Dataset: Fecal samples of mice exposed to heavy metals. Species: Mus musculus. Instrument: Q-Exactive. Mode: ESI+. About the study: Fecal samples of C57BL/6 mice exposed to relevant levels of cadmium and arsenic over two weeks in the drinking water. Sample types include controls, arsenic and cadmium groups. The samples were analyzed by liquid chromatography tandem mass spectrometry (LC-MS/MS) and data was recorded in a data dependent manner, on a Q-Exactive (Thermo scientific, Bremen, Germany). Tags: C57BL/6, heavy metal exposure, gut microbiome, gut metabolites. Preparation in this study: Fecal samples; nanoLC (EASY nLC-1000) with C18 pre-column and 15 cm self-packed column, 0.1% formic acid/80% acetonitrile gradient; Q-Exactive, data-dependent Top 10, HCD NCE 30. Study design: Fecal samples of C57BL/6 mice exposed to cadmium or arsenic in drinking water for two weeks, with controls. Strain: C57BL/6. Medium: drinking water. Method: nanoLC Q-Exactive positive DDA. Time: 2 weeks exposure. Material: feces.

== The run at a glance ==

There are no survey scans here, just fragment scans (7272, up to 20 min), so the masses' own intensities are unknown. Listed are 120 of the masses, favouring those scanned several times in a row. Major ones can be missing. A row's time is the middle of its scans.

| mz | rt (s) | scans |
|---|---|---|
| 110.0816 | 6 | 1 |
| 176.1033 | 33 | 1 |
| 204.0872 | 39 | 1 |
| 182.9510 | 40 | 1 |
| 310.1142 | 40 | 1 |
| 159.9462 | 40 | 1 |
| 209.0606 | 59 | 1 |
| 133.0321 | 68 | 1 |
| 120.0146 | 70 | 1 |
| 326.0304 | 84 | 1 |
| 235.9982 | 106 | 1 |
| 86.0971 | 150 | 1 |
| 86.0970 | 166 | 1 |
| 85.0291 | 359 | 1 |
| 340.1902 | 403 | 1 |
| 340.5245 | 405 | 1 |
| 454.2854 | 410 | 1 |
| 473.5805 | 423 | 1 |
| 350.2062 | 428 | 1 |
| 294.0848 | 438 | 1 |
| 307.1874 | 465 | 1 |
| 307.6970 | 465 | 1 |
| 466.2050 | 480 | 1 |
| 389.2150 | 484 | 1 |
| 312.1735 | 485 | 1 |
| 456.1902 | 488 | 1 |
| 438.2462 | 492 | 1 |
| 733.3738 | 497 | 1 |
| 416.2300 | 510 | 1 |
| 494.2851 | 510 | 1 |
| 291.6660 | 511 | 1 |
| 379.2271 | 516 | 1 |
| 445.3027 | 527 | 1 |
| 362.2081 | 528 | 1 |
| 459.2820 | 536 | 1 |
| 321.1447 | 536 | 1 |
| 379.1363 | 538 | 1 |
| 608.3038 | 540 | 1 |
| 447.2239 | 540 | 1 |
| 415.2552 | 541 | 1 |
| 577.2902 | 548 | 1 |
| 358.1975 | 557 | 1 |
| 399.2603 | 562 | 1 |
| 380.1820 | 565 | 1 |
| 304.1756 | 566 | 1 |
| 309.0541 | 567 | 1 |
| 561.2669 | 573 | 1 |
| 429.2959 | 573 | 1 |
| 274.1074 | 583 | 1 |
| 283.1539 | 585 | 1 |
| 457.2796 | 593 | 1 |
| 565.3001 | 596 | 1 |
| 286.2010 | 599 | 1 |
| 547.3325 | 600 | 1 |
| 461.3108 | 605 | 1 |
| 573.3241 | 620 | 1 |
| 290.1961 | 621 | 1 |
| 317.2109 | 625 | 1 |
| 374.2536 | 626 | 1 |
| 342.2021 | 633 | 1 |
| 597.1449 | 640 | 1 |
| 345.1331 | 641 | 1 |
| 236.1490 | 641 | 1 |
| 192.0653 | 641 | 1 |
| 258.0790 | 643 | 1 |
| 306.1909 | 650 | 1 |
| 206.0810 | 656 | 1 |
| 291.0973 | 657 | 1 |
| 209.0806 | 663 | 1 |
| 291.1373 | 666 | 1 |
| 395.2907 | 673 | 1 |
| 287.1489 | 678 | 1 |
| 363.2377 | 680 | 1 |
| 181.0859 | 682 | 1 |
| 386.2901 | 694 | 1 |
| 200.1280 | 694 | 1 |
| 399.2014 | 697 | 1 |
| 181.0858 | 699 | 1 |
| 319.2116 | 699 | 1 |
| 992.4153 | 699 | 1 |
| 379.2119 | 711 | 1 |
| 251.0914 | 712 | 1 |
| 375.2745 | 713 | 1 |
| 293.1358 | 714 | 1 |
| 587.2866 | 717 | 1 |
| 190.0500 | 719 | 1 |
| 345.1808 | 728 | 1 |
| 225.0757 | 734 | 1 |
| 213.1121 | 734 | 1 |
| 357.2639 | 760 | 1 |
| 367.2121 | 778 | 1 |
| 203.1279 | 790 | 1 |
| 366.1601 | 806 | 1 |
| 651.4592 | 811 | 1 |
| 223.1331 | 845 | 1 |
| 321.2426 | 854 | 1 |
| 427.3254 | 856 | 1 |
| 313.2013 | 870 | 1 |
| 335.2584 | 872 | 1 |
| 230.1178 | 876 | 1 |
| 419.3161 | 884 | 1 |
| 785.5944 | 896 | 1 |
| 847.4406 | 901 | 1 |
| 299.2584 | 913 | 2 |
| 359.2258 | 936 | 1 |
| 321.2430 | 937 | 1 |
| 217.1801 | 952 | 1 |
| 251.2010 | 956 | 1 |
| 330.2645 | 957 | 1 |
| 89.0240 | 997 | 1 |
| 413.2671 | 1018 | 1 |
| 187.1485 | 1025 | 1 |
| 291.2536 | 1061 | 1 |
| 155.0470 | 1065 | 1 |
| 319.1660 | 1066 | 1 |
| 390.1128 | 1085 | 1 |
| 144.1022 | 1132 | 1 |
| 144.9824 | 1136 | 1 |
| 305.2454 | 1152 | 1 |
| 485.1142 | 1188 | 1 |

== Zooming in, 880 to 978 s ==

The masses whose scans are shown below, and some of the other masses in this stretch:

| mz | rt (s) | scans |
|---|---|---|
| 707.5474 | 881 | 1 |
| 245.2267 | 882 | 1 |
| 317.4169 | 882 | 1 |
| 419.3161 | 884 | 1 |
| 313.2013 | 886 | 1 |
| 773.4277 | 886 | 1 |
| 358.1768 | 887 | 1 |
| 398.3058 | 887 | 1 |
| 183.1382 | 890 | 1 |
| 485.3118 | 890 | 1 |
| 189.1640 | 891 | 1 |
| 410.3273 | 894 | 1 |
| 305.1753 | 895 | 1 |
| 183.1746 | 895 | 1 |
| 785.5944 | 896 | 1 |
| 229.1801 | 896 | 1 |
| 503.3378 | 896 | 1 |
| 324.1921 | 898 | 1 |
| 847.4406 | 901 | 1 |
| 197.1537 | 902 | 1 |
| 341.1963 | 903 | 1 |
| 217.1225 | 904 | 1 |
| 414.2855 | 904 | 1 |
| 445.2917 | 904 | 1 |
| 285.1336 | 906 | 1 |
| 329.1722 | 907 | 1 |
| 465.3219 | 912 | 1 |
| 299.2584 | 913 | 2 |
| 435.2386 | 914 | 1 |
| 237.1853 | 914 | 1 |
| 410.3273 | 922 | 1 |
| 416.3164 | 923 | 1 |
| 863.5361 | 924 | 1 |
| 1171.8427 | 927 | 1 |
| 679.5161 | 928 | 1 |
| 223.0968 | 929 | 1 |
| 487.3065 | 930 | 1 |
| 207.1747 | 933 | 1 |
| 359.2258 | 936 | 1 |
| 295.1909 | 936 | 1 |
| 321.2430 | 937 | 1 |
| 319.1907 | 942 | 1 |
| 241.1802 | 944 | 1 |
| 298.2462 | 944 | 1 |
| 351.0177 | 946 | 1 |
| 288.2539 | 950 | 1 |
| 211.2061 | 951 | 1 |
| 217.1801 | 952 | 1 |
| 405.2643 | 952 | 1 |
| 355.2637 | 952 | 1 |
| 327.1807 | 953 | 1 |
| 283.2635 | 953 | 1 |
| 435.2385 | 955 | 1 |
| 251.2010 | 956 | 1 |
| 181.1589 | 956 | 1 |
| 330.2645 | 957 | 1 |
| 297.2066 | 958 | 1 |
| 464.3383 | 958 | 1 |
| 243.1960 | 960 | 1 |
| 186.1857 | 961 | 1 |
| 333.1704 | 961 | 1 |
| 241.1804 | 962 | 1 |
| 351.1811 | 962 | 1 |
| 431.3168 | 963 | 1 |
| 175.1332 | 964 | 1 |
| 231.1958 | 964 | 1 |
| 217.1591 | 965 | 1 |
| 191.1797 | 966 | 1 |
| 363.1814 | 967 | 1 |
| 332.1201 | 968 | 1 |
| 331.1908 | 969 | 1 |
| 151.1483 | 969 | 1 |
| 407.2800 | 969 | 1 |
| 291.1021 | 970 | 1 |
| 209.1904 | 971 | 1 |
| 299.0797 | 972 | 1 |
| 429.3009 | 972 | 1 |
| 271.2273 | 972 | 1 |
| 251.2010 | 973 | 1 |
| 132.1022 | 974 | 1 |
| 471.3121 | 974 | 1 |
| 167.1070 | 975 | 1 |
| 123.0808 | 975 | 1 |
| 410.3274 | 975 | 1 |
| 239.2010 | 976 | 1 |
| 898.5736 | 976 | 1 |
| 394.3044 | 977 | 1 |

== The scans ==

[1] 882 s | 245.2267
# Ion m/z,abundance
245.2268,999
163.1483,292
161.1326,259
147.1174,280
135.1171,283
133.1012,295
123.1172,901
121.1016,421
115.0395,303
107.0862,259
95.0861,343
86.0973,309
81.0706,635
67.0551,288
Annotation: The ion at 123.1172 would be the monomer if this is a proton-bound dimer. Fragments with one fitting formula: 163.1483 C12H19+, 161.1326 C12H17+, 147.1174 C11H15+, 135.1171 C10H15+, 133.1012 C10H13+, 123.1172 C9H15+, 121.1016 C9H13+, 107.0862 C8H11+, 95.0861 C7H11+, 81.0706 C6H9+, 67.0551 C5H7+.

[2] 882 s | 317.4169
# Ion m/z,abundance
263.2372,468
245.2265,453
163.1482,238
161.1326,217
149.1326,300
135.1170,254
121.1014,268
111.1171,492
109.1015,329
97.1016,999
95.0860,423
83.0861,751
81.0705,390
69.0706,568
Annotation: Fragments with one fitting formula: 111.1171 C8H15+, 109.1015 C8H13+, 97.1016 C7H13+, 95.0860 C7H11+, 83.0861 C6H11+, 81.0705 C6H9+, 69.0706 C5H9+.

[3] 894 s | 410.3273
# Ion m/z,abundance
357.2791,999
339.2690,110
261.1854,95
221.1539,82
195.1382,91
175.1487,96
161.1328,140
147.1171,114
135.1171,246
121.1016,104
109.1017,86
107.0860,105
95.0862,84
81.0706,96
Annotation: C24H40O4, [M+NH4]+: Deoxycholic acid or an isomer (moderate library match). CC(CCC(=O)O)C1CCC2C3CCC4CC(O)CCC4(C)C3CC(O)C12C The isomer ChenoDeoxyCholic acid (CC(CCC(=O)O)C1CCC2C3C(O)CC4CC(O)CCC4(C)C3CCC12C) fits about as well.
Annotated peaks:
  81.0706: C6H9+
  95.0862: C7H11+
  107.0860: C8H11+
  109.1017: C8H13+
  121.1016: C9H13+
  135.1171: C10H15+
  147.1171: C11H15+
  161.1328: C12H17+
  175.1487: C13H19+
  195.1382: C12H19O2+
  221.1539: C14H21O2+
  339.2690: C24H35O+
  357.2791: C24H37O2+ (2 H2O + NH3 lost)

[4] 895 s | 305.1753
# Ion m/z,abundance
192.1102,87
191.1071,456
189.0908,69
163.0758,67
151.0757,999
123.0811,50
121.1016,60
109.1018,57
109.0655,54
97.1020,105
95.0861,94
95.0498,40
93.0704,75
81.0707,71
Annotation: Composition C18H25O4+; not identified further. Confidence 1.00.
Annotated peaks:
  81.0707: C6H9+
  93.0704: C7H9+
  95.0498: C6H7O+
  95.0861: C7H11+
  97.1020: C7H13+
  109.0655: C7H9O+
  109.1018: C8H13+
  121.1016: C9H13+
  123.0811: C8H11O+
  151.0757: C9H11O2+
  163.0758: C10H11O2+
  191.1071: C12H15O2+

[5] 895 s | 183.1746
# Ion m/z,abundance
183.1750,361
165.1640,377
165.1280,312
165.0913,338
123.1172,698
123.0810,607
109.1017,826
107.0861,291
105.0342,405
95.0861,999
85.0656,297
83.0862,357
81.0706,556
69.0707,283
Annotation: Composition C12H23O+; not identified further. Confidence 1.00.
Annotated peaks:
  69.0707: C5H9+
  81.0706: C6H9+
  83.0862: C6H11+
  85.0656: C5H9O+ (C7H14 lost)
  95.0861: C7H11+ (C5H12O lost)
  109.1017: C8H13+ (C4H10O lost)
  123.1172: C9H15+ (C3H8O lost)
  165.1640: C12H21+ (H2O lost)
  183.1750: C12H23O+ precursor

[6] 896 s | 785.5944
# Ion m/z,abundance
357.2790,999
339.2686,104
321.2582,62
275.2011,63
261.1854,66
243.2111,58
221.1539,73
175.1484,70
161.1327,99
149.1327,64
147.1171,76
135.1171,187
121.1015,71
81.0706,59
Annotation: Comes out with scan 3, and together they fit one molecule, C24H40O4, as [M+NH4]+ there and [2M+H]+ here. The ion is then C48H81O8+.
Annotated peaks:
  81.0706: C6H9+
  121.1015: C9H13+
  135.1171: C10H15+
  147.1171: C11H15+
  149.1327: C11H17+
  161.1327: C12H17+
  175.1484: C13H19+
  221.1539: C14H21O2+
  243.2111: C18H27+
  261.1854: C17H25O2+
  275.2011: C18H27O2+
  321.2582: C24H33+
  339.2686: C24H35O+
  357.2790: C24H37O2+

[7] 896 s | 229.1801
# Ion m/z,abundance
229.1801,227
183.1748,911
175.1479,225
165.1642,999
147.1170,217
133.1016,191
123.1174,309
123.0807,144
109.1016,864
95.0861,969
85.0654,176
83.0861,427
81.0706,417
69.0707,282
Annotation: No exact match. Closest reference: Dodecanedioic acid, O=C(O)CCCCCCCCCCC(=O)O ([M+H-H2O]+ 213.1485), shifted by +16.0313 (+CH4). (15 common, 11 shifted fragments) That gives C13H25O3+. The formula is firmer than the structure.
Annotated peaks:
  69.0707: C5H9+
  81.0706: C6H9+
  83.0861: C6H11+
  85.0654: C5H9O+
  95.0861: C7H11+
  109.1016: C8H13+
  123.1174: C9H15+
  133.1016: C10H13+
  147.1170: C11H15+
  165.1642: C12H21+ (CH2O2 + H2O lost)
  175.1479: C13H19+ (3 H2O lost)
  183.1748: C12H23O+ (CH2O2 lost)
  229.1801: C13H25O3+ precursor

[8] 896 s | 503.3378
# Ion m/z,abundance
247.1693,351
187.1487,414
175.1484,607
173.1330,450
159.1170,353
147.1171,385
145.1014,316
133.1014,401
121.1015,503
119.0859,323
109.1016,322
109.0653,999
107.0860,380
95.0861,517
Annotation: Composition C30H47O6+; not identified further. Confidence 1.00.
Annotated peaks:
  95.0861: C7H11+
  107.0860: C8H11+
  109.0653: C7H9O+
  109.1016: C8H13+
  119.0859: C9H11+
  121.1015: C9H13+
  133.1014: C10H13+
  145.1014: C11H13+
  147.1171: C11H15+
  159.1170: C12H15+
  173.1330: C13H17+
  175.1484: C13H19+
  187.1487: C14H19+
  247.1693: C16H23O2+

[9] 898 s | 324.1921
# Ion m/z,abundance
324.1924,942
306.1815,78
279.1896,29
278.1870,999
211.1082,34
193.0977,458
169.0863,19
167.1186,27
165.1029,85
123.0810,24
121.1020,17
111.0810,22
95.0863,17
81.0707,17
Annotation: Ion C16H26N3O4+, likely [M+H]+ of C16H25N3O4; structure open. Confidence 0.98. Likely class: Carboxylic acids and derivatives.
Annotated peaks:
  165.1029: C9H13N2O+
  193.0977: C10H13N2O2+
  278.1870: C15H24N3O2+ (CH2O2 lost)
  306.1815: C16H24N3O3+ (H2O lost)
  324.1924: C16H26N3O4+ precursor

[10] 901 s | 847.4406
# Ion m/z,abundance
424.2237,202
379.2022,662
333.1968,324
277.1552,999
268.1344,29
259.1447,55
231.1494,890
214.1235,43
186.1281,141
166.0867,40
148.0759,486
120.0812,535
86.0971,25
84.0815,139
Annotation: Tentative composition C48H59N6O8+. Confidence 0.51.
Annotated peaks:
  84.0815: C5H10N+
  120.0812: C8H10N+
  148.0759: C9H10NO+
  186.1281: C13H16N+
  214.1235: C14H16NO+
  231.1494: C14H19N2O+
  259.1447: C15H19N2O2+
  277.1552: C15H21N2O3+
  333.1968: C22H25N2O+
  379.2022: C23H27N2O3+
  424.2237: C24H30N3O4+

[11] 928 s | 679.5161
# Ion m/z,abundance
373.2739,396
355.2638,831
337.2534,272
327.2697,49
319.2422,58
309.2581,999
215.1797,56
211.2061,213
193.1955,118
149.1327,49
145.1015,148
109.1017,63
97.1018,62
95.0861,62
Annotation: Formula candidates: C40H71O8+, score 0.85. If right, neutral C40H70O8, [M+H]+. Assuming C40H71O8+: fragments: 373.2739 C24H37O3+, 355.2638 C24H35O2+, 337.2534 C24H33O+, 327.2697 C23H35O+, 319.2422 C24H31+, 309.2581 C23H33+, 215.1797 C16H23+, 211.2061 C14H27O+, 193.1955 C14H25+, 149.1327 C11H17+, 145.1015 C11H13+, 109.1017 C8H13+, 97.1018 C7H13+, 95.0861 C7H11+.

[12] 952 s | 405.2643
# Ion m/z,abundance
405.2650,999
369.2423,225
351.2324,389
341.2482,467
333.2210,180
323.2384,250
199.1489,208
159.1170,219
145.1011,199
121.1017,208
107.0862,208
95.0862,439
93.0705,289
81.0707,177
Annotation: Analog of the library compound (CC(CCC(=O)O)C1CCC2C3C(=O)C(O)C4CC(O)CCC4(C)C3CCC12C); mass difference -2.0157, -H2. 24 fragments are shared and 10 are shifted. Ion C24H37O5+, neutral C24H36O5. The link is tentative.
Annotated peaks:
  81.0707: C6H9+
  93.0705: C7H9+
  95.0862: C7H11+
  107.0862: C8H11+
  121.1017: C9H13+
  145.1011: C11H13+
  159.1170: C12H15+
  199.1489: C15H19+
  323.2384: C23H31O+
  333.2210: C24H29O+
  341.2482: C23H33O2+ (CH2O2 + H2O lost)
  351.2324: C24H31O2+ (3 H2O lost)
  369.2423: C24H33O3+ (2 H2O lost)
  405.2650: C24H37O5+ precursor

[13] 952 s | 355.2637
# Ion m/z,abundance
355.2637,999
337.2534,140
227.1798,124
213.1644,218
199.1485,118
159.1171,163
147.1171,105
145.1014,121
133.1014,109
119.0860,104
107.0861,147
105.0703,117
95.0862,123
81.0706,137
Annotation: Composition C24H35O2+; not identified further. Possibly formed in the source. Confidence 1.00.
Annotated peaks:
  81.0706: C6H9+
  95.0862: C7H11+
  105.0703: C8H9+
  107.0861: C8H11+
  119.0860: C9H11+
  133.1014: C10H13+
  145.1014: C11H13+
  147.1171: C11H15+
  159.1171: C12H15+
  199.1485: C15H19+
  213.1644: C16H21+
  227.1798: C17H23+
  337.2534: C24H33O+ (H2O lost)
  355.2637: C24H35O2+ precursor

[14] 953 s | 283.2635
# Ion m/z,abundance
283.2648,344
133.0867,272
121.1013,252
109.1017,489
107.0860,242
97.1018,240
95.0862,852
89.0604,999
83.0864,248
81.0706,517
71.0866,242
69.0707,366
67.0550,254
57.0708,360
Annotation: Ion C18H35O2+, likely [M+H]+ of C18H34O2; structure open. Confidence 0.81.
Annotated peaks:
  57.0708: C4H9+
  67.0550: C5H7+
  69.0707: C5H9+
  71.0866: C5H11+
  81.0706: C6H9+
  83.0864: C6H11+
  95.0862: C7H11+
  97.1018: C7H13+
  107.0860: C8H11+
  109.1017: C8H13+
  121.1013: C9H13+
  283.2648: C18H35O2+ precursor

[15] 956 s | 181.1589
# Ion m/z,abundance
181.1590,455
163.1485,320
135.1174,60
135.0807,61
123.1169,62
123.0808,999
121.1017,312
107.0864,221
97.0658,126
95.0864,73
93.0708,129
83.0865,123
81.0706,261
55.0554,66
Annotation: Composition C12H21O+; not identified further. Confidence 1.00.
Annotated peaks:
  55.0554: C4H7+
  81.0706: C6H9+
  83.0865: C6H11+ (C6H10O lost)
  93.0708: C7H9+ (C5H12O lost)
  95.0864: C7H11+ (C5H10O lost)
  97.0658: C6H9O+ (C6H12 lost)
  107.0864: C8H11+ (C4H10O lost)
  121.1017: C9H13+ (C3H8O lost)
  123.0808: C8H11O+ (C4H10 lost)
  123.1169: C9H15+ (C3H6O lost)
  135.1174: C10H15+ (C2H6O lost)
  163.1485: C12H19+ (H2O lost)
  181.1590: C12H21O+ precursor

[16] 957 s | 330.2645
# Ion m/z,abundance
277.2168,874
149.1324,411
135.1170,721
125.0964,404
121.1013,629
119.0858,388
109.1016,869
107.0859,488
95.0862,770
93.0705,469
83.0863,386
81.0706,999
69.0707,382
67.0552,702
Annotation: Ion C18H36NO4+, likely [M+NH4]+ of C18H32O4; structure open. Confidence 0.95.
Annotated peaks:
  67.0552: C5H7+
  69.0707: C5H9+
  81.0706: C6H9+
  83.0863: C6H11+
  93.0705: C7H9+
  95.0862: C7H11+
  107.0859: C8H11+
  109.1016: C8H13+
  119.0858: C9H11+
  121.1013: C9H13+
  125.0964: C8H13O+
  135.1170: C10H15+
  149.1324: C11H17+
  277.2168: C18H29O2+ (2 H2O + NH3 lost)

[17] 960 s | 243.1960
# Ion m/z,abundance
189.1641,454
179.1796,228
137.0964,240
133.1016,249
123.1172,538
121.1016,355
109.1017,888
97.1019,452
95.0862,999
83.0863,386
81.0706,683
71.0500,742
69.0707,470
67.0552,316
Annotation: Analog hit: FA 18:2;O | [M+H]+ | delta -54.0470 | -C4H6. (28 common, 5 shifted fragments) That gives C14H26O3 ([M+H]+). The formula is firmer than the structure.
Annotated peaks:
  67.0552: C5H7+
  69.0707: C5H9+
  71.0500: C4H7O+
  81.0706: C6H9+
  83.0863: C6H11+
  95.0862: C7H11+
  97.1019: C7H13+
  109.1017: C8H13+
  121.1016: C9H13+
  123.1172: C9H15+
  133.1016: C10H13+
  189.1641: C14H21+ (3 H2O lost)

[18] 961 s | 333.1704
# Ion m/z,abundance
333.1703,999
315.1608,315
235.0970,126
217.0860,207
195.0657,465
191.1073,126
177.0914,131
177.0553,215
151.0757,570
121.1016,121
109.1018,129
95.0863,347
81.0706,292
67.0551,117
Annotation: Composition C19H25O5+; not identified further. Confidence 0.99.
Annotated peaks:
  67.0551: C5H7+
  81.0706: C6H9+
  95.0863: C7H11+
  109.1018: C8H13+
  121.1016: C9H13+
  151.0757: C9H11O2+
  177.0553: C10H9O3+
  177.0914: C11H13O2+
  191.1073: C12H15O2+
  195.0657: C10H11O4+
  217.0860: C13H13O3+
  235.0970: C13H15O4+ (C6H10O lost)
  315.1608: C19H23O4+ (H2O lost)
  333.1703: C19H25O5+ precursor

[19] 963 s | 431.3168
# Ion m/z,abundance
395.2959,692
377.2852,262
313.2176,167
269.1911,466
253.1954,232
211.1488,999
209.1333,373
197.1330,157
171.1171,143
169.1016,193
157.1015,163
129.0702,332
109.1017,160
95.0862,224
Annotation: Composition C27H43O4+; not identified further. Confidence 1.00. Likely class: Steroids and steroid derivatives.
Annotated peaks:
  95.0862: C7H11+
  109.1017: C8H13+
  129.0702: C10H9+
  157.1015: C12H13+
  169.1016: C13H13+
  171.1171: C13H15+
  197.1330: C15H17+
  209.1333: C16H17+
  211.1488: C16H19+
  253.1954: C19H25+
  269.1911: C19H25O+
  313.2176: C21H29O2+
  377.2852: C27H37O+ (3 H2O lost)
  395.2959: C27H39O2+ (2 H2O lost)

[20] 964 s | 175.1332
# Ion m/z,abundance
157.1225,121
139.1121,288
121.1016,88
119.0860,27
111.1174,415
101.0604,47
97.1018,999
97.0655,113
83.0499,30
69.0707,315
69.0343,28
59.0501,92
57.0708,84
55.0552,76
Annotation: Ion C9H19O3+, likely [M+H]+ of C9H18O3; structure open. Confidence 0.99.
Annotated peaks:
  55.0552: C4H7+
  57.0708: C4H9+
  59.0501: C3H7O+
  69.0707: C5H9+
  97.0655: C6H9O+
  97.1018: C7H13+ (C2H6O3 lost)
  101.0604: C5H9O2+ (C4H10O lost)
  111.1174: C8H15+ (CH2O2 + H2O lost)
  121.1016: C9H13+ (3 H2O lost)
  139.1121: C9H15O+ (2 H2O lost)
  157.1225: C9H17O2+ (H2O lost)
Ranked candidates for C9H18O3 [M+H]+:
  0.06 Nonanoic acid, 3-hydroxy-, (S)-, CCCCCCC(O)CC(=O)O
  0.05 3-hydroxy-4-methyloctanoic acid, CCCCC(C)C(O)CC(=O)O
  0.89 not listed

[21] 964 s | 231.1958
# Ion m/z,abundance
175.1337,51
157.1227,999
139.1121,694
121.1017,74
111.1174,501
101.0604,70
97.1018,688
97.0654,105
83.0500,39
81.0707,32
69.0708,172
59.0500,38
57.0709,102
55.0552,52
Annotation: Ion C13H27O3+, likely [M+H]+ of C13H26O3; structure open. Confidence 0.99.
Annotated peaks:
  55.0552: C4H7+
  57.0709: C4H9+
  69.0708: C5H9+
  97.0654: C6H9O+
  97.1018: C7H13+
  101.0604: C5H9O2+
  111.1174: C8H15+
  121.1017: C9H13+
  157.1227: C9H17O2+ (C4H10O lost)
  175.1337: C9H19O3+ (C4H8 lost)

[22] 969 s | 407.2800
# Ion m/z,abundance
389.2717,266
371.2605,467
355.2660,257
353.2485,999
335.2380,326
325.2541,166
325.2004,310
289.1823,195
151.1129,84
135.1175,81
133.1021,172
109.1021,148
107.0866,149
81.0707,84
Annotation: Composition C24H39O5+; not identified further. Confidence 1.00.
Annotated peaks:
  81.0707: C6H9+
  107.0866: C8H11+
  109.1021: C8H13+
  133.1021: C10H13+
  135.1175: C10H15+
  151.1129: C10H15O+
  289.1823: C18H25O3+
  325.2541: C23H33O+
  335.2380: C24H31O+
  353.2485: C24H33O2+ (3 H2O lost)
  371.2605: C24H35O3+ (2 H2O lost)
  389.2717: C24H37O4+ (H2O lost)

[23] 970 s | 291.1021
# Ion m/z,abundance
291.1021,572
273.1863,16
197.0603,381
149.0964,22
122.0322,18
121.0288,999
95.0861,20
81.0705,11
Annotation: Composition C19H15O3+; not identified further. Confidence 0.99.
Annotated peaks:
  121.0288: C7H5O2+
  197.0603: C13H9O2+ (C6H6O lost)
  291.1021: C19H15O3+ precursor

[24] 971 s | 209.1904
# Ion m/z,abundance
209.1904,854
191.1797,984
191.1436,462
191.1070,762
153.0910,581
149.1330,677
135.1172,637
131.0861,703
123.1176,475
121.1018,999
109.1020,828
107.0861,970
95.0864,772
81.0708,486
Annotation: Composition C14H25O+; not identified further. Confidence 1.00.
Annotated peaks:
  81.0708: C6H9+
  95.0864: C7H11+
  107.0861: C8H11+
  109.1020: C8H13+
  121.1018: C9H13+ (C5H12O lost)
  123.1176: C9H15+ (C5H10O lost)
  135.1172: C10H15+ (C4H10O lost)
  149.1330: C11H17+ (C3H8O lost)
  191.1797: C14H23+ (H2O lost)
  209.1904: C14H25O+ precursor

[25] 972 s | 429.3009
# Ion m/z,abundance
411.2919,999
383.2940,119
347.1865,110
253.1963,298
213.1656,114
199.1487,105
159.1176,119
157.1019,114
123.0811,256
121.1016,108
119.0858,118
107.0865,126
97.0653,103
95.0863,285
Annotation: Composition C27H41O4+; not identified further. Confidence 0.99.
Annotated peaks:
  95.0863: C7H11+
  97.0653: C6H9O+
  107.0865: C8H11+
  119.0858: C9H11+
  121.1016: C9H13+
  123.0811: C8H11O+
  157.1019: C12H13+
  159.1176: C12H15+
  199.1487: C15H19+
  213.1656: C16H21+
  253.1963: C19H25+
  383.2940: C26H39O2+ (CH2O2 lost)
  411.2919: C27H39O3+ (H2O lost)

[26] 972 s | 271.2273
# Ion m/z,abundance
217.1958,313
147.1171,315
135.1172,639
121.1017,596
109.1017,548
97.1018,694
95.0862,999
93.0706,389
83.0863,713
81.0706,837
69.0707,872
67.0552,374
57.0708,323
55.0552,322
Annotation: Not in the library, but it fragments like FA 18:2;O offset by -26.0157 = -C2H2. 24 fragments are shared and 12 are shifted. That gives C16H30O3 ([M+H]+). Reads as C2H2 fewer. The formula is firmer than the structure.
Annotated peaks:
  55.0552: C4H7+
  57.0708: C4H9+
  67.0552: C5H7+
  69.0707: C5H9+
  81.0706: C6H9+
  83.0863: C6H11+
  93.0706: C7H9+
  95.0862: C7H11+
  97.1018: C7H13+
  109.1017: C8H13+
  121.1017: C9H13+
  135.1172: C10H15+
  147.1171: C11H15+
  217.1958: C16H25+ (3 H2O lost)

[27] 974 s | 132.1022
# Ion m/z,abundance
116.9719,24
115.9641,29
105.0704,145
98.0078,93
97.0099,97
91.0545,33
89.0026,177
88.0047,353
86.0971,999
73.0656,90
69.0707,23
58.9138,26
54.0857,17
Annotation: Ion C6H14NO2+, likely [M+H]+ of C6H13NO2; structure open. Confidence 0.98.
Annotated peaks:
  73.0656: C4H9O+ (C2H5NO lost)
  86.0971: C5H12N+ (CH2O2 lost)
Ranked candidates for C6H13NO2 [M+H]+:
  0.13 Leucine, CC(C)CC(N)C(=O)O
  0.06 Isoleucine, CCC(C)C(N)C(=O)O
  0.04 Norleucine, CCCCC(N)C(=O)O
  0.77 not listed

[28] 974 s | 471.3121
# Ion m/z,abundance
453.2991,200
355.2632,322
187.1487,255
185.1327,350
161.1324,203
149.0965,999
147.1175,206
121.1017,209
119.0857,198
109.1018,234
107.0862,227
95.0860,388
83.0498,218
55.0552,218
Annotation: Formula only (level 4): ion C29H43O5+; adduct uncertain.
Annotated peaks:
  55.0552: C4H7+
  83.0498: C5H7O+
  95.0860: C7H11+
  107.0862: C8H11+
  109.1018: C8H13+
  119.0857: C9H11+
  121.1017: C9H13+
  147.1175: C11H15+
  149.0965: C10H13O+
  161.1324: C12H17+
  185.1327: C14H17+
  187.1487: C14H19+
  355.2632: C24H35O2+

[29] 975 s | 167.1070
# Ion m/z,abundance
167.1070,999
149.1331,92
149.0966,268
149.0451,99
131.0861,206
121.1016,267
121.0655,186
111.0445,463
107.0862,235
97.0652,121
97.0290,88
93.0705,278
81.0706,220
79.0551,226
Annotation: Composition C10H15O2+; not identified further. Confidence 1.00.
Annotated peaks:
  79.0551: C6H7+ (C4H8O2 lost)
  81.0706: C6H9+ (C4H6O2 lost)
  93.0705: C7H9+ (C3H6O2 lost)
  97.0290: C5H5O2+ (C5H10 lost)
  97.0652: C6H9O+ (C4H6O lost)
  107.0862: C8H11+ (C2H4O2 lost)
  111.0445: C6H7O2+ (C4H8 lost)
  121.0655: C8H9O+ (C2H6O lost)
  121.1016: C9H13+ (CH2O2 lost)
  131.0861: C10H11+ (2 H2O lost)
  149.0966: C10H13O+ (H2O lost)
  167.1070: C10H15O2+ precursor

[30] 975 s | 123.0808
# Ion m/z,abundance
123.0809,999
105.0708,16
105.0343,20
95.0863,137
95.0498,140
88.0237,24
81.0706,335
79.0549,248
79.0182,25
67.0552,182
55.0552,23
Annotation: Composition C8H11O+; not identified further. Confidence 1.00.
Annotated peaks:
  55.0552: C4H7+ (C4H4O lost)
  67.0552: C5H7+ (C3H4O lost)
  79.0182: C5H3O+ (C3H8 lost)
  79.0549: C6H7+ (C2H4O lost)
  81.0706: C6H9+ (C2H2O lost)
  95.0498: C6H7O+ (C2H4 lost)
  95.0863: C7H11+ (CO lost)
  105.0708: C8H9+ (H2O lost)
  123.0809: C8H11O+ precursor

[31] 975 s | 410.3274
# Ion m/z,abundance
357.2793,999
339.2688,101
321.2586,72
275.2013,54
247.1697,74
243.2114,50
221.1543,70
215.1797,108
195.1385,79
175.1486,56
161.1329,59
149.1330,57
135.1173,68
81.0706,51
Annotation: [M+NH4]+ of C24H40O4: ChenoDeoxyCholic acid, CC(CCC(=O)O)C1CCC2C3C(O)CC4CC(O)CCC4(C)C3CCC12C, or an isomer much like it. Confidence 0.92.
Annotated peaks:
  81.0706: C6H9+
  135.1173: C10H15+
  149.1330: C11H17+
  161.1329: C12H17+
  175.1486: C13H19+
  195.1385: C12H19O2+
  215.1797: C16H23+
  221.1543: C14H21O2+
  321.2586: C24H33+
  339.2688: C24H35O+
  357.2793: C24H37O2+ (2 H2O + NH3 lost)

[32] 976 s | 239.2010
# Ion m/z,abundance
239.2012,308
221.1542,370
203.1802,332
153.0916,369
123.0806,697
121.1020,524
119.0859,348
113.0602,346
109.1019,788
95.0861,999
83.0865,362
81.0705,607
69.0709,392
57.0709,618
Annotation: Composition C15H27O2+; not identified further. Confidence 1.00.
Annotated peaks:
  57.0709: C4H9+
  69.0709: C5H9+
  81.0705: C6H9+
  83.0865: C6H11+
  95.0861: C7H11+
  109.1019: C8H13+
  113.0602: C6H9O2+
  119.0859: C9H11+
  121.1020: C9H13+
  123.0806: C8H11O+
  153.0916: C9H13O2+ (C6H14 lost)
  203.1802: C15H23+ (2 H2O lost)
  239.2012: C15H27O2+ precursor

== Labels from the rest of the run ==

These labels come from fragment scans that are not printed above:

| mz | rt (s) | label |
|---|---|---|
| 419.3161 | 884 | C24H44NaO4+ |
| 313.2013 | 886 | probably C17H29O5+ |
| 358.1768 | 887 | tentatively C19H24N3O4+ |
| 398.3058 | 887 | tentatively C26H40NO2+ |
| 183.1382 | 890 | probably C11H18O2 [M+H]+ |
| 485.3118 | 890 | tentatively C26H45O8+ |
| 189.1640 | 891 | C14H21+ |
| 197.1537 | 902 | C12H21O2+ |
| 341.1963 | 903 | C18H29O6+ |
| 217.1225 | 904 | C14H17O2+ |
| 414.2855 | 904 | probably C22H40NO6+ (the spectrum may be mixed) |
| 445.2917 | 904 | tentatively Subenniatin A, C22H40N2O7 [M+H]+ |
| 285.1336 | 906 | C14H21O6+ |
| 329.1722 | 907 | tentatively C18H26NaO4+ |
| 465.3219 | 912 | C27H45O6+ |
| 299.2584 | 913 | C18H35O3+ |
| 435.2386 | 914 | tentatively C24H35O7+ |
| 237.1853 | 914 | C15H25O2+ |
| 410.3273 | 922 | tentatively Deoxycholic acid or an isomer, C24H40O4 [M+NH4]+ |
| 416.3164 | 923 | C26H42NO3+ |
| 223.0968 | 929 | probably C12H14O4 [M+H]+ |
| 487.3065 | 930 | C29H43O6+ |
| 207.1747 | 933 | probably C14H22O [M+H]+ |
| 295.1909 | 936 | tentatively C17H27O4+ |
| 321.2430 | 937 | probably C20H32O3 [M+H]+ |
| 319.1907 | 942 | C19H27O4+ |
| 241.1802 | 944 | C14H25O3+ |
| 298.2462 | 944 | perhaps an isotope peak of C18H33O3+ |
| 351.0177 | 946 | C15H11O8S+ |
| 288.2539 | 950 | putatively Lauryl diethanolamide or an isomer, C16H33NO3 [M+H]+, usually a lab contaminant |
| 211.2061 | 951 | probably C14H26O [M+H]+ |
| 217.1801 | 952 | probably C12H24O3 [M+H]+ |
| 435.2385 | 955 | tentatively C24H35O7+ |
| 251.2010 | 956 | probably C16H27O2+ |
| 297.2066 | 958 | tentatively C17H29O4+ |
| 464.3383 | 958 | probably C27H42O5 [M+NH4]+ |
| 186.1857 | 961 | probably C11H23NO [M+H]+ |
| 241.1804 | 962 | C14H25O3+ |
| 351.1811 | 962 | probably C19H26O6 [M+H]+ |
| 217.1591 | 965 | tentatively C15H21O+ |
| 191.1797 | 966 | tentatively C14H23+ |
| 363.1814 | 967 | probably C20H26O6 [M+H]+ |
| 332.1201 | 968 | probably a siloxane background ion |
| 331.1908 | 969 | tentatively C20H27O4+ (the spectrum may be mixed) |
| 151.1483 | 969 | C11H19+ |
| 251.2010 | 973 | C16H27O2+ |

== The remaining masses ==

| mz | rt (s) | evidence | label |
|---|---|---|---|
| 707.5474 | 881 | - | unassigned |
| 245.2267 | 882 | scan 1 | unassigned |
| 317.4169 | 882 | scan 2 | unassigned |
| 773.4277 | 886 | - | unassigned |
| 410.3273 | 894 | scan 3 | tentatively Deoxycholic acid or an isomer, C24H40O4 [M+NH4]+ |
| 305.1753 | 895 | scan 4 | C18H25O4+ |
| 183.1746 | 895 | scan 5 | C12H23O+ |
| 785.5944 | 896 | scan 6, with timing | probably [2M+H]+ of the molecule that gives 410.3273 (tentatively Deoxycholic acid or an isomer) |
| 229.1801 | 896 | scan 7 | C13H25O3+ |
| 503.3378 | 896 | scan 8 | C30H47O6+ |
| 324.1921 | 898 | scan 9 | probably C16H25N3O4 [M+H]+ |
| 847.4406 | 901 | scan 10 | tentatively C48H59N6O8+ |
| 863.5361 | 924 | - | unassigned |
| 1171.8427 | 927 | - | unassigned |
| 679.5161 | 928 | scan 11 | unassigned |
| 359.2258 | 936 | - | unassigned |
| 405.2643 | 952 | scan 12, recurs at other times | C24H37O5+ (perhaps background, or a peak's tail) |
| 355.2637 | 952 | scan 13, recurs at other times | C24H35O2+ (perhaps background, or a peak's tail) |
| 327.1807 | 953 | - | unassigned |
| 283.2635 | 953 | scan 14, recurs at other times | probably C18H34O2 [M+H]+ (perhaps background, or a peak's tail) |
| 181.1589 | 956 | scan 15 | C12H21O+ |
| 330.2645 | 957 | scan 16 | probably C18H32O4 [M+NH4]+ |
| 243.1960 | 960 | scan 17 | probably C14H26O3 [M+H]+ |
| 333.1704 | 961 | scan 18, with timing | probably [M+H-H2O]+ of the molecule that gives 351.1811 (C19H26O6) |
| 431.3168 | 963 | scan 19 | C27H43O4+ |
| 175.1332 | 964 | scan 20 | probably C9H18O3 [M+H]+ |
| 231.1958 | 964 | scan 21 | probably C13H26O3 [M+H]+ |
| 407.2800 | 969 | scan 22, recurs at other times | C24H39O5+ (perhaps background, or a peak's tail) |
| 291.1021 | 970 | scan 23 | C19H15O3+ |
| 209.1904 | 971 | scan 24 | C14H25O+ |
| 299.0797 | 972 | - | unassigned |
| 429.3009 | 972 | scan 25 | C27H41O4+ |
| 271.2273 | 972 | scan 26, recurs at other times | probably C16H30O3 [M+H]+ (perhaps background, or a peak's tail) |
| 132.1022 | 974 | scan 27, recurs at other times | probably C6H13NO2 [M+H]+ (perhaps background, or a peak's tail) |
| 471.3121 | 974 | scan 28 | C29H43O5+ |
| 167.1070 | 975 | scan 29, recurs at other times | C10H15O2+ (perhaps background, or a peak's tail) |
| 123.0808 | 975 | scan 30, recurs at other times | C8H11O+ (perhaps background, or a peak's tail) |
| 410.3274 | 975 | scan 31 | ChenoDeoxyCholic acid or an isomer, C24H40O4 [M+NH4]+ |
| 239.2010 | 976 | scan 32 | C15H27O2+ |
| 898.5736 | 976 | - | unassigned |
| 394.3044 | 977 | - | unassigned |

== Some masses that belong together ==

- At 894 s, 2 masses probably come from one molecule, tentatively Deoxycholic acid or an isomer (C24H40O4): 410.3273 [M+NH4]+ and 785.5944 [2M+H]+.
- At 962 s, 2 masses probably come from one molecule, C19H26O6: 351.1811 [M+H]+ and 333.1704 [M+H-H2O]+.